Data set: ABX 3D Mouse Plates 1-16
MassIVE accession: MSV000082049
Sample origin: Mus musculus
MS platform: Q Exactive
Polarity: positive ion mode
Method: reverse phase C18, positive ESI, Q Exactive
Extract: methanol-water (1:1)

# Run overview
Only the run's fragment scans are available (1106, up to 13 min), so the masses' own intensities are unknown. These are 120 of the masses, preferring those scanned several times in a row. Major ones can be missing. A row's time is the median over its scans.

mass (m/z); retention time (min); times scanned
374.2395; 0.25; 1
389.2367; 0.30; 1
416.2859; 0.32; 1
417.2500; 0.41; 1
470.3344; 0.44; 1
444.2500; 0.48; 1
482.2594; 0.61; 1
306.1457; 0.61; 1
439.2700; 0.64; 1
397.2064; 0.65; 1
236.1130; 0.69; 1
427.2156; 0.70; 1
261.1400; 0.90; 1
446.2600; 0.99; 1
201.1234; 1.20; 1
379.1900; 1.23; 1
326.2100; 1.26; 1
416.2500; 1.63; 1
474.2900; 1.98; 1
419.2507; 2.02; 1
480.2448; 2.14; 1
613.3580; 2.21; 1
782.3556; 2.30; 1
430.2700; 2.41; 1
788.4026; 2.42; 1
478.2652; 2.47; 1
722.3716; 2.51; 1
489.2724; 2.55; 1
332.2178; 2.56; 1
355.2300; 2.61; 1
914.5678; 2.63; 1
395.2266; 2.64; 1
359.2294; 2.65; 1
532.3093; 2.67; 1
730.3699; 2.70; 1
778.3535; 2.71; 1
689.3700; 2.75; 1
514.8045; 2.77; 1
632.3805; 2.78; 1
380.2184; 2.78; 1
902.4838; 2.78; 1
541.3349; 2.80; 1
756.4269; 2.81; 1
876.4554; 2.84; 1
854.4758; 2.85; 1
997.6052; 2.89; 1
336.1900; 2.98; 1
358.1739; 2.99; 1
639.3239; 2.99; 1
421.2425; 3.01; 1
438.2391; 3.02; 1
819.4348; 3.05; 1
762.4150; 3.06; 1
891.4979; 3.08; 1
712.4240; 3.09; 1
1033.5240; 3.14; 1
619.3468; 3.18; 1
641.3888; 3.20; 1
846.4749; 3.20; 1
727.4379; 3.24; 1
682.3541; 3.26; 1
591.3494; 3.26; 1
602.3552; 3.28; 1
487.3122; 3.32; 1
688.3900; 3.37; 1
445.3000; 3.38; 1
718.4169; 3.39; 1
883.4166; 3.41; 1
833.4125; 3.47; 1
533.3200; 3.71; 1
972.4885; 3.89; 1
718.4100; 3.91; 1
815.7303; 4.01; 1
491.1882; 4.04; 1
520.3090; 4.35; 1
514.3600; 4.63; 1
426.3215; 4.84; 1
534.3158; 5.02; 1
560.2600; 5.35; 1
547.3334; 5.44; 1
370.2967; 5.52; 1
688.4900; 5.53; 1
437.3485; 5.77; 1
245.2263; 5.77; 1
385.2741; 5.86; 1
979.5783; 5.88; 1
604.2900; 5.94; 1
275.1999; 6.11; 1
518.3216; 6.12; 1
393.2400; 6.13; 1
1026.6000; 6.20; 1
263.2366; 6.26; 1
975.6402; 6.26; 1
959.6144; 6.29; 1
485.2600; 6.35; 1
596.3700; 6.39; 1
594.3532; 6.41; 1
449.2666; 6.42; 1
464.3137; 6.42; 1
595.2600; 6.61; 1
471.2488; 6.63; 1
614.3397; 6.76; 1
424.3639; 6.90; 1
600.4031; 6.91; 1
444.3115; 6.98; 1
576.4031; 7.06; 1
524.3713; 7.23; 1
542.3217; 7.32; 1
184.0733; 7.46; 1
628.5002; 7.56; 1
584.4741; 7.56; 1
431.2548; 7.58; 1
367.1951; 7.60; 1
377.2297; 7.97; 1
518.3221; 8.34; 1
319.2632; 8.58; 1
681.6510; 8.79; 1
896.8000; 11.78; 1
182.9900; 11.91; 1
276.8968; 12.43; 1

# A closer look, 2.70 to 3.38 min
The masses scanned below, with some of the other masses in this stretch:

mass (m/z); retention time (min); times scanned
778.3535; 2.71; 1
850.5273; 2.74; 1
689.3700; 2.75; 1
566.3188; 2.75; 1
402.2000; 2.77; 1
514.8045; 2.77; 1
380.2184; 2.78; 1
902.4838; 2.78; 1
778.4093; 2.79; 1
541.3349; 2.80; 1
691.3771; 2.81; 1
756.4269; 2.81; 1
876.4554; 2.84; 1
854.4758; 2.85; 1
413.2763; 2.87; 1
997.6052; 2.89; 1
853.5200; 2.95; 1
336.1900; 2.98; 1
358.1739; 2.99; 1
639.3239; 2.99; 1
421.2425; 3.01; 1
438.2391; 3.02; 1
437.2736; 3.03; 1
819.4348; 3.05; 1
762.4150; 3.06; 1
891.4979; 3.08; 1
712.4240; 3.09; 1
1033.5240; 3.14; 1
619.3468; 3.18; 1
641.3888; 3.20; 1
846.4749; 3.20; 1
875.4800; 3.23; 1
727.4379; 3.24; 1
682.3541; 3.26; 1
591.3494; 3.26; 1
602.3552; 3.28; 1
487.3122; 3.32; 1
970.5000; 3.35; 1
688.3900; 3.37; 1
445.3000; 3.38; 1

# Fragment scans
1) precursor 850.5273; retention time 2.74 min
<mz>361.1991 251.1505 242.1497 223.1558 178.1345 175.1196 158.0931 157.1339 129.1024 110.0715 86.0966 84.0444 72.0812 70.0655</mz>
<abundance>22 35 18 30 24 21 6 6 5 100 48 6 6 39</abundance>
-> Fragments with one fitting formula: 157.1339 C8H17N2O+, 110.0715 C5H8N3+, 86.0966 C5H12N+, 84.0444 C4H6NO+, 72.0812 C4H10N+, 70.0655 C4H8N+.

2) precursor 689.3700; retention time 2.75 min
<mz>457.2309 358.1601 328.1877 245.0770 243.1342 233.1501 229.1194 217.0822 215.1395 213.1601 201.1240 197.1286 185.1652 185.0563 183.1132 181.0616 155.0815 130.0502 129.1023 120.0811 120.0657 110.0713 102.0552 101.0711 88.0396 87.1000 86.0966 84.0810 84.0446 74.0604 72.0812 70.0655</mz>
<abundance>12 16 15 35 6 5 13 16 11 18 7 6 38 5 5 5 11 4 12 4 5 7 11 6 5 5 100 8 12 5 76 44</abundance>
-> Tentative composition C30H53N6O12+. Confidence 0.66.
Peaks: m/z 457.2309 C20H33N4O8+; m/z 328.1877 C15H26N3O5+; m/z 245.0770 C9H13N2O6+; m/z 243.1342 C11H19N2O4+; m/z 233.1501 C10H21N2O4+; m/z 217.0822 C8H13N2O5+; m/z 215.1395 C10H19N2O3+; m/z 213.1601 C11H21N2O2+; m/z 201.1240 C9H17N2O3+; m/z 197.1286 C10H17N2O2+; m/z 185.1652 C10H21N2O+; m/z 183.1132 C9H15N2O2+; m/z 181.0616 C8H9N2O3+; m/z 155.0815 C7H11N2O2+; m/z 130.0502 C5H8NO3+; m/z 120.0811 C8H10N+; m/z 120.0657 C4H10NO3+; m/z 110.0713 C5H8N3+; m/z 102.0552 C4H8NO2+; m/z 101.0711 C4H9N2O+; m/z 88.0396 C3H6NO2+; m/z 86.0966 C5H12N+; m/z 84.0810 C5H10N+; m/z 84.0446 C4H6NO+; m/z 74.0604 C3H8NO+; m/z 72.0812 C4H10N+; m/z 70.0655 C4H8N+

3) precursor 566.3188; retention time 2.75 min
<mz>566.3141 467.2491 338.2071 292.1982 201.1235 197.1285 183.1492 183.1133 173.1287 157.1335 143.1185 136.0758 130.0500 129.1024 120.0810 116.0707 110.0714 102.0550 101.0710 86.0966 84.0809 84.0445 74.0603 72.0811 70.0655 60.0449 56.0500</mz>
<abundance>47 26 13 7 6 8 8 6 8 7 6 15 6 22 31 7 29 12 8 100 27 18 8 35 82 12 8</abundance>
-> Likely formula C25H45N5O8 ([M+Na]+, ion C25H45N5NaO8+). This ion alone may not settle the call. Confidence 0.74.
Peaks: m/z 566.3141 C25H45N5NaO8+ (precursor); m/z 338.2071 C17H28N3O4+; m/z 292.1982 C11H26N5O4+; m/z 201.1235 C9H17N2O3+; m/z 197.1285 C10H17N2O2+; m/z 183.1492 C10H19N2O+; m/z 183.1133 C9H15N2O2+; m/z 173.1287 C8H17N2O2+; m/z 157.1335 C8H17N2O+; m/z 143.1185 C7H15N2O+; m/z 136.0758 C8H10NO+; m/z 130.0500 C5H8NO3+; m/z 120.0810 C8H10N+; m/z 116.0707 C5H10NO2+; m/z 110.0714 C5H8N3+; m/z 102.0550 C4H8NO2+; m/z 101.0710 C4H9N2O+; m/z 86.0966 C5H12N+; m/z 84.0809 C5H10N+; m/z 84.0445 C4H6NO+; m/z 74.0603 C3H8NO+; m/z 72.0811 C4H10N+; m/z 70.0655 C4H8N+; m/z 60.0449 C2H6NO+; m/z 56.0500 C3H6N+

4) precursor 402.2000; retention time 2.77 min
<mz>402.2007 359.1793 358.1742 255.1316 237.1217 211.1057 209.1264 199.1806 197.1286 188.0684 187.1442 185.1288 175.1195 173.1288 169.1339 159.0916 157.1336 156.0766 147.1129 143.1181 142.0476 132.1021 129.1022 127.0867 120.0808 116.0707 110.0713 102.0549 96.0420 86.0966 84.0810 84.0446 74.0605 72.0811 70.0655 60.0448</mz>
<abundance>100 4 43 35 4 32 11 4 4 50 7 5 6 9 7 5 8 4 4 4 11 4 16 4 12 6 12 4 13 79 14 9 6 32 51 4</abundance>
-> Candidate ion formulas, none certain: C19H29N3NaO5+ 0.11. Fragments with one fitting formula: 173.1288 C8H17N2O2+, 169.1339 C9H17N2O+, 159.0916 C10H11N2+, 157.1336 C8H17N2O+, 156.0766 C6H10N3O2+, 147.1129 C6H15N2O2+, 143.1181 C7H15N2O+, 132.1021 C6H14NO2+, 120.0808 C8H10N+, 116.0707 C5H10NO2+, 110.0713 C5H8N3+, 102.0549 C4H8NO2+, 86.0966 C5H12N+, 84.0810 C5H10N+, 84.0446 C4H6NO+, 74.0605 C3H8NO+, 72.0811 C4H10N+, 70.0655 C4H8N+, 60.0448 C2H6NO+.

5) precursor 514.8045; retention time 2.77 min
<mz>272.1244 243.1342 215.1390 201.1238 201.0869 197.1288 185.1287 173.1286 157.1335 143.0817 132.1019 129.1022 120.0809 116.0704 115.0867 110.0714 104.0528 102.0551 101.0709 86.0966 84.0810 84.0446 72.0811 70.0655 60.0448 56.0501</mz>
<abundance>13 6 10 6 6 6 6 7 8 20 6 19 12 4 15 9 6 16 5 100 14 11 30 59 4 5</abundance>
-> Fragments with one fitting formula: 173.1286 C8H17N2O2+, 157.1335 C8H17N2O+, 143.0817 C6H11N2O2+, 132.1019 C6H14NO2+, 120.0809 C8H10N+, 115.0867 C5H11N2O+, 110.0714 C5H8N3+, 102.0551 C4H8NO2+, 101.0709 C4H9N2O+, 86.0966 C5H12N+, 84.0810 C5H10N+, 84.0446 C4H6NO+, 72.0811 C4H10N+, 70.0655 C4H8N+.

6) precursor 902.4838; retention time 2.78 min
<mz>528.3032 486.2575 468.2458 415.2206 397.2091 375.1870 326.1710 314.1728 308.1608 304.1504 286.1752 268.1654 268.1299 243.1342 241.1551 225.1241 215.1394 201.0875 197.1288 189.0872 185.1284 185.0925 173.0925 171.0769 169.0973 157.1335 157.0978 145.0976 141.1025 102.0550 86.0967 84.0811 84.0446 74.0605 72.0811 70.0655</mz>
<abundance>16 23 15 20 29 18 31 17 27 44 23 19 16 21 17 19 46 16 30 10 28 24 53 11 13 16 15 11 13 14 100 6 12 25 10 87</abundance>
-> Tentative composition C39H68N9O15+. Confidence 0.66.
Peaks: m/z 326.1710 C15H24N3O5+; m/z 308.1608 C15H22N3O4+; m/z 304.1504 C12H22N3O6+; m/z 268.1654 C13H22N3O3+; m/z 243.1342 C11H19N2O4+; m/z 241.1551 C12H21N2O3+; m/z 225.1241 C11H17N2O3+; m/z 215.1394 C10H19N2O3+; m/z 201.0875 C8H13N2O4+; m/z 197.1288 C10H17N2O2+; m/z 189.0872 C7H13N2O4+; m/z 185.1284 C9H17N2O2+; m/z 185.0925 C8H13N2O3+; m/z 173.0925 C7H13N2O3+; m/z 171.0769 C7H11N2O3+; m/z 169.0973 C8H13N2O2+; m/z 157.1335 C8H17N2O+; m/z 157.0978 C7H13N2O2+; m/z 145.0976 C6H13N2O2+; m/z 141.1025 C7H13N2O+; m/z 102.0550 C4H8NO2+; m/z 86.0967 C5H12N+; m/z 84.0811 C5H10N+; m/z 84.0446 C4H6NO+; m/z 74.0605 C3H8NO+; m/z 72.0811 C4H10N+; m/z 70.0655 C4H8N+

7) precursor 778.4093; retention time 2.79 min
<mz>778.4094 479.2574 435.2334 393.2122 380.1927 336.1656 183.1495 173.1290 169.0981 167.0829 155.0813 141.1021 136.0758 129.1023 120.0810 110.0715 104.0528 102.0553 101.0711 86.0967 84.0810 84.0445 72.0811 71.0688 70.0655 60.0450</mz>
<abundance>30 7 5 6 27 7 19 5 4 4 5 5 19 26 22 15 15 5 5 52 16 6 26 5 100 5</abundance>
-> Tentative composition C35H56N9O11+. This ion alone may not settle the call. Confidence 0.66.
Peaks: m/z 778.4094 C35H56N9O11+ (precursor); m/z 183.1495 C10H19N2O+; m/z 173.1290 C8H17N2O2+; m/z 169.0981 C8H13N2O2+; m/z 155.0813 C7H11N2O2+; m/z 141.1021 C7H13N2O+; m/z 136.0758 C8H10NO+; m/z 120.0810 C8H10N+; m/z 110.0715 C5H8N3+; m/z 102.0553 C4H8NO2+; m/z 101.0711 C4H9N2O+; m/z 86.0967 C5H12N+; m/z 84.0810 C5H10N+; m/z 84.0445 C4H6NO+; m/z 72.0811 C4H10N+; m/z 70.0655 C4H8N+; m/z 60.0450 C2H6NO+

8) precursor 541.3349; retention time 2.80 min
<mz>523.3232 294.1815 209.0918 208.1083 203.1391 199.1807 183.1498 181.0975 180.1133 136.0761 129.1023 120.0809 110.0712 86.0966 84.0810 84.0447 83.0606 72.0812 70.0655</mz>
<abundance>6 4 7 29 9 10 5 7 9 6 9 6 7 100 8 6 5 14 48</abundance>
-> Likely formula C25H44N6O7 ([M+H]+, ion C25H45N6O7+). A better scan would help confirm this. Confidence 0.75.
Peaks: m/z 523.3232 C25H43N6O6+; m/z 294.1815 C15H24N3O3+; m/z 209.0918 C10H13N2O3+; m/z 208.1083 C10H14N3O2+; m/z 203.1391 C9H19N2O3+; m/z 199.1807 C11H23N2O+; m/z 183.1498 C10H19N2O+; m/z 181.0975 C9H13N2O2+; m/z 180.1133 C9H14N3O+; m/z 136.0761 C8H10NO+; m/z 120.0809 C8H10N+; m/z 110.0712 C5H8N3+; m/z 86.0966 C5H12N+; m/z 84.0810 C5H10N+; m/z 84.0447 C4H6NO+; m/z 83.0606 C4H7N2+; m/z 72.0812 C4H10N+; m/z 70.0655 C4H8N+

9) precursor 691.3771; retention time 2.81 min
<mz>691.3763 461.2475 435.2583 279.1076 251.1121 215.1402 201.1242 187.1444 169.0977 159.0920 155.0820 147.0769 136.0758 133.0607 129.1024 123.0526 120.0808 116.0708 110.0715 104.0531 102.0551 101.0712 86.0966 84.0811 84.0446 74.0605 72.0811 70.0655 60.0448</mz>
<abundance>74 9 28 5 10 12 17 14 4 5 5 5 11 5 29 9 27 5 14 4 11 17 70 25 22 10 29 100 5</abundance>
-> Fragments with one fitting formula: 155.0820 C7H11N2O2+, 136.0758 C8H10NO+, 120.0808 C8H10N+, 116.0708 C5H10NO2+, 110.0715 C5H8N3+, 102.0551 C4H8NO2+, 101.0712 C4H9N2O+, 86.0966 C5H12N+, 84.0811 C5H10N+, 84.0446 C4H6NO+, 74.0605 C3H8NO+, 72.0811 C4H10N+, 70.0655 C4H8N+.

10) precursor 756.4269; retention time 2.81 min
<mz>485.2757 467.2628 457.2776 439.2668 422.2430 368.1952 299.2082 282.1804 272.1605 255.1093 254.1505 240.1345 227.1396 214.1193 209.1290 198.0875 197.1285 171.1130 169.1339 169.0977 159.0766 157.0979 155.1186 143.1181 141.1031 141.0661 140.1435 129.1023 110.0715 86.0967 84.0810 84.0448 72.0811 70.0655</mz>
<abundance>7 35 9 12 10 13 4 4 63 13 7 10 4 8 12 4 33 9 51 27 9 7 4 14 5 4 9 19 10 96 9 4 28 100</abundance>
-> Candidate ion formulas, none certain: C37H62N3O13+ 0.14. Fragments with one fitting formula: 171.1130 C8H15N2O2+, 169.1339 C9H17N2O+, 169.0977 C8H13N2O2+, 159.0766 C6H11N2O3+, 143.1181 C7H15N2O+, 140.1435 C9H18N+, 110.0715 C5H8N3+, 86.0967 C5H12N+, 84.0810 C5H10N+, 72.0811 C4H10N+, 70.0655 C4H8N+.

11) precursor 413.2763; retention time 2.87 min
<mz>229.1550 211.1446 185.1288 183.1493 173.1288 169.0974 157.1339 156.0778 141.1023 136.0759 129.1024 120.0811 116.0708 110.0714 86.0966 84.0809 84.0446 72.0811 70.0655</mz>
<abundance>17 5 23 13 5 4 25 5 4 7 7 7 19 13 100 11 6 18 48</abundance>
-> Likely formula C20H36N4O5 ([M+H]+, ion C20H37N4O5+). Confidence 0.96. Class: Polypeptides.
Peaks: m/z 229.1550 C11H21N2O3+; m/z 211.1446 C11H19N2O2+; m/z 185.1288 C9H17N2O2+; m/z 183.1493 C10H19N2O+; m/z 173.1288 C8H17N2O2+; m/z 169.0974 C8H13N2O2+; m/z 157.1339 C8H17N2O+; m/z 156.0778 C6H10N3O2+; m/z 141.1023 C7H13N2O+; m/z 136.0759 C8H10NO+; m/z 120.0811 C8H10N+; m/z 116.0708 C5H10NO2+; m/z 110.0714 C5H8N3+; m/z 86.0966 C5H12N+; m/z 84.0809 C5H10N+; m/z 84.0446 C4H6NO+; m/z 72.0811 C4H10N+; m/z 70.0655 C4H8N+

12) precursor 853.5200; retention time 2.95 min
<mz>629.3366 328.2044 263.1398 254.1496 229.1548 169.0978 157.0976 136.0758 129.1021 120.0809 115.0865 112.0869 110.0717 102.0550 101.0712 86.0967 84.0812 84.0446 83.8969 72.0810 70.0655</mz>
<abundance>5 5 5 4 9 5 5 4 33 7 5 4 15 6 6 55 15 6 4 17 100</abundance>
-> Fragments with one fitting formula: 120.0809 C8H10N+, 115.0865 C5H11N2O+, 110.0717 C5H8N3+, 102.0550 C4H8NO2+, 101.0712 C4H9N2O+, 86.0967 C5H12N+, 84.0812 C5H10N+, 84.0446 C4H6NO+, 72.0810 C4H10N+, 70.0655 C4H8N+.

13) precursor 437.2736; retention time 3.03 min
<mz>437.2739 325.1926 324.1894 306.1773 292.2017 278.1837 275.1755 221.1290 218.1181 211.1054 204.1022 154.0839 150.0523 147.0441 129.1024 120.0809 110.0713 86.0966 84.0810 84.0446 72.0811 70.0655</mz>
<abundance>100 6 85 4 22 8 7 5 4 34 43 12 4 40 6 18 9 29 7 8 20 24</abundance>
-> Likely formula C20H38N4O5 ([M+Na]+, ion C20H38N4NaO5+). Confidence 0.92.
Peaks: m/z 437.2739 C20H38N4NaO5+ (precursor); m/z 324.1894 C14H27N3NaO4+; m/z 292.2017 C16H26N3O2+; m/z 278.1837 C13H25N3NaO2+; m/z 221.1290 C12H17N2O2+; m/z 218.1181 C13H16NO2+; m/z 211.1054 C8H16N2NaO3+; m/z 204.1022 C12H14NO2+; m/z 154.0839 C6H13NNaO2+; m/z 150.0523 C6H9NNaO2+; m/z 147.0441 C9H7O2+; m/z 120.0809 C8H10N+; m/z 110.0713 C5H8N3+; m/z 86.0966 C5H12N+; m/z 84.0810 C5H10N+; m/z 84.0446 C4H6NO+; m/z 72.0811 C4H10N+; m/z 70.0655 C4H8N+

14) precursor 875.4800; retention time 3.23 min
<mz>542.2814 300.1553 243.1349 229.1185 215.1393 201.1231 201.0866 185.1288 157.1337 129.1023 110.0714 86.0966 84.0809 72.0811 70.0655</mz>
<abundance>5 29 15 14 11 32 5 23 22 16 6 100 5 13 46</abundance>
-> Fragments with one fitting formula: 157.1337 C8H17N2O+, 110.0714 C5H8N3+, 86.0966 C5H12N+, 84.0809 C5H10N+, 72.0811 C4H10N+, 70.0655 C4H8N+.

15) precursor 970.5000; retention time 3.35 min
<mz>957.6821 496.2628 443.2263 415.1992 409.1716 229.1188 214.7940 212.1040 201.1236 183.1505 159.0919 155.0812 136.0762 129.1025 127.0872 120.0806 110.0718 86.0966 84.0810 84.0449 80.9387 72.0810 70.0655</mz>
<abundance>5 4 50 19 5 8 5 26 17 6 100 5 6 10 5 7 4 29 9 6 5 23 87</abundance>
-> Likely formula C45H67N11O13 ([M+H]+, ion C45H68N11O13+). Confidence 0.96. Class: Polypeptides.
Peaks: m/z 229.1188 C10H17N2O4+; m/z 212.1040 C9H14N3O3+; m/z 201.1236 C9H17N2O3+; m/z 159.0919 C10H11N2+; m/z 155.0812 C7H11N2O2+; m/z 136.0762 C8H10NO+; m/z 127.0872 C6H11N2O+; m/z 120.0806 C8H10N+; m/z 110.0718 C5H8N3+; m/z 86.0966 C5H12N+; m/z 84.0810 C5H10N+; m/z 84.0449 C4H6NO+; m/z 72.0810 C4H10N+; m/z 70.0655 C4H8N+

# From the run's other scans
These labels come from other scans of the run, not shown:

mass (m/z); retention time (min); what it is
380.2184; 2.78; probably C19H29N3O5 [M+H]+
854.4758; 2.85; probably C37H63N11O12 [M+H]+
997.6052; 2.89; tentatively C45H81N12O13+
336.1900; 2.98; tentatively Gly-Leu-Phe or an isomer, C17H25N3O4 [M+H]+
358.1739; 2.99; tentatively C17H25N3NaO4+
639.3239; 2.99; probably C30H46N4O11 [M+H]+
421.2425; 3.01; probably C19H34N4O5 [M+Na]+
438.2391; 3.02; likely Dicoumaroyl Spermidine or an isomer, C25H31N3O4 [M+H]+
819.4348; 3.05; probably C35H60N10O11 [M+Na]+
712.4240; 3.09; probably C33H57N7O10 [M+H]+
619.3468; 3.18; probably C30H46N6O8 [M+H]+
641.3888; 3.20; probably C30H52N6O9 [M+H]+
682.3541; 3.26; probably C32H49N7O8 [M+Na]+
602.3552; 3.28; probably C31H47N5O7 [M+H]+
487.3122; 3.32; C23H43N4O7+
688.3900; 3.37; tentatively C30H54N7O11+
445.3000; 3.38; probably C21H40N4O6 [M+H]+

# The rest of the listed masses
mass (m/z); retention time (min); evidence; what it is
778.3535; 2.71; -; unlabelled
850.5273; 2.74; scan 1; unlabelled
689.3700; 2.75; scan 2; tentatively C30H53N6O12+
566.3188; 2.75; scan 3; probably C25H45N5O8 [M+Na]+
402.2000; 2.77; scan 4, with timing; probably [M+Na]+ of the molecule that gives 380.2184 (C19H29N3O5)
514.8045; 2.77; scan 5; unlabelled
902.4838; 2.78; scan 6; tentatively C39H68N9O15+
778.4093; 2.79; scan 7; tentatively C35H56N9O11+
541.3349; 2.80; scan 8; probably C25H44N6O7 [M+H]+
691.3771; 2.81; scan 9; unlabelled
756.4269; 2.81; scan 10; unlabelled
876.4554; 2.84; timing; probably [M+Na]+ of the molecule that gives 854.4758 (C37H63N11O12)
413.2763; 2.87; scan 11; probably C20H36N4O5 [M+H]+
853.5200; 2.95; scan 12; unlabelled
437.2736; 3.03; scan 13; probably C20H38N4O5 [M+Na]+
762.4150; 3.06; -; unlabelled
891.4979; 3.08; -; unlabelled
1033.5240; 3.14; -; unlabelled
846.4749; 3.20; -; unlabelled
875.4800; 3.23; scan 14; unlabelled
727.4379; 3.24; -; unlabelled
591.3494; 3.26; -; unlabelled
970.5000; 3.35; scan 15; probably C45H67N11O13 [M+H]+

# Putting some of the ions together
- At 2.78 min, 2 masses probably come from one molecule, C19H29N3O5: 380.2184 [M+H]+ and 402.2000 [M+Na]+.
- At 2.85 min, 2 masses probably come from one molecule, C37H63N11O12: 854.4758 [M+H]+ and 876.4554 [M+Na]+.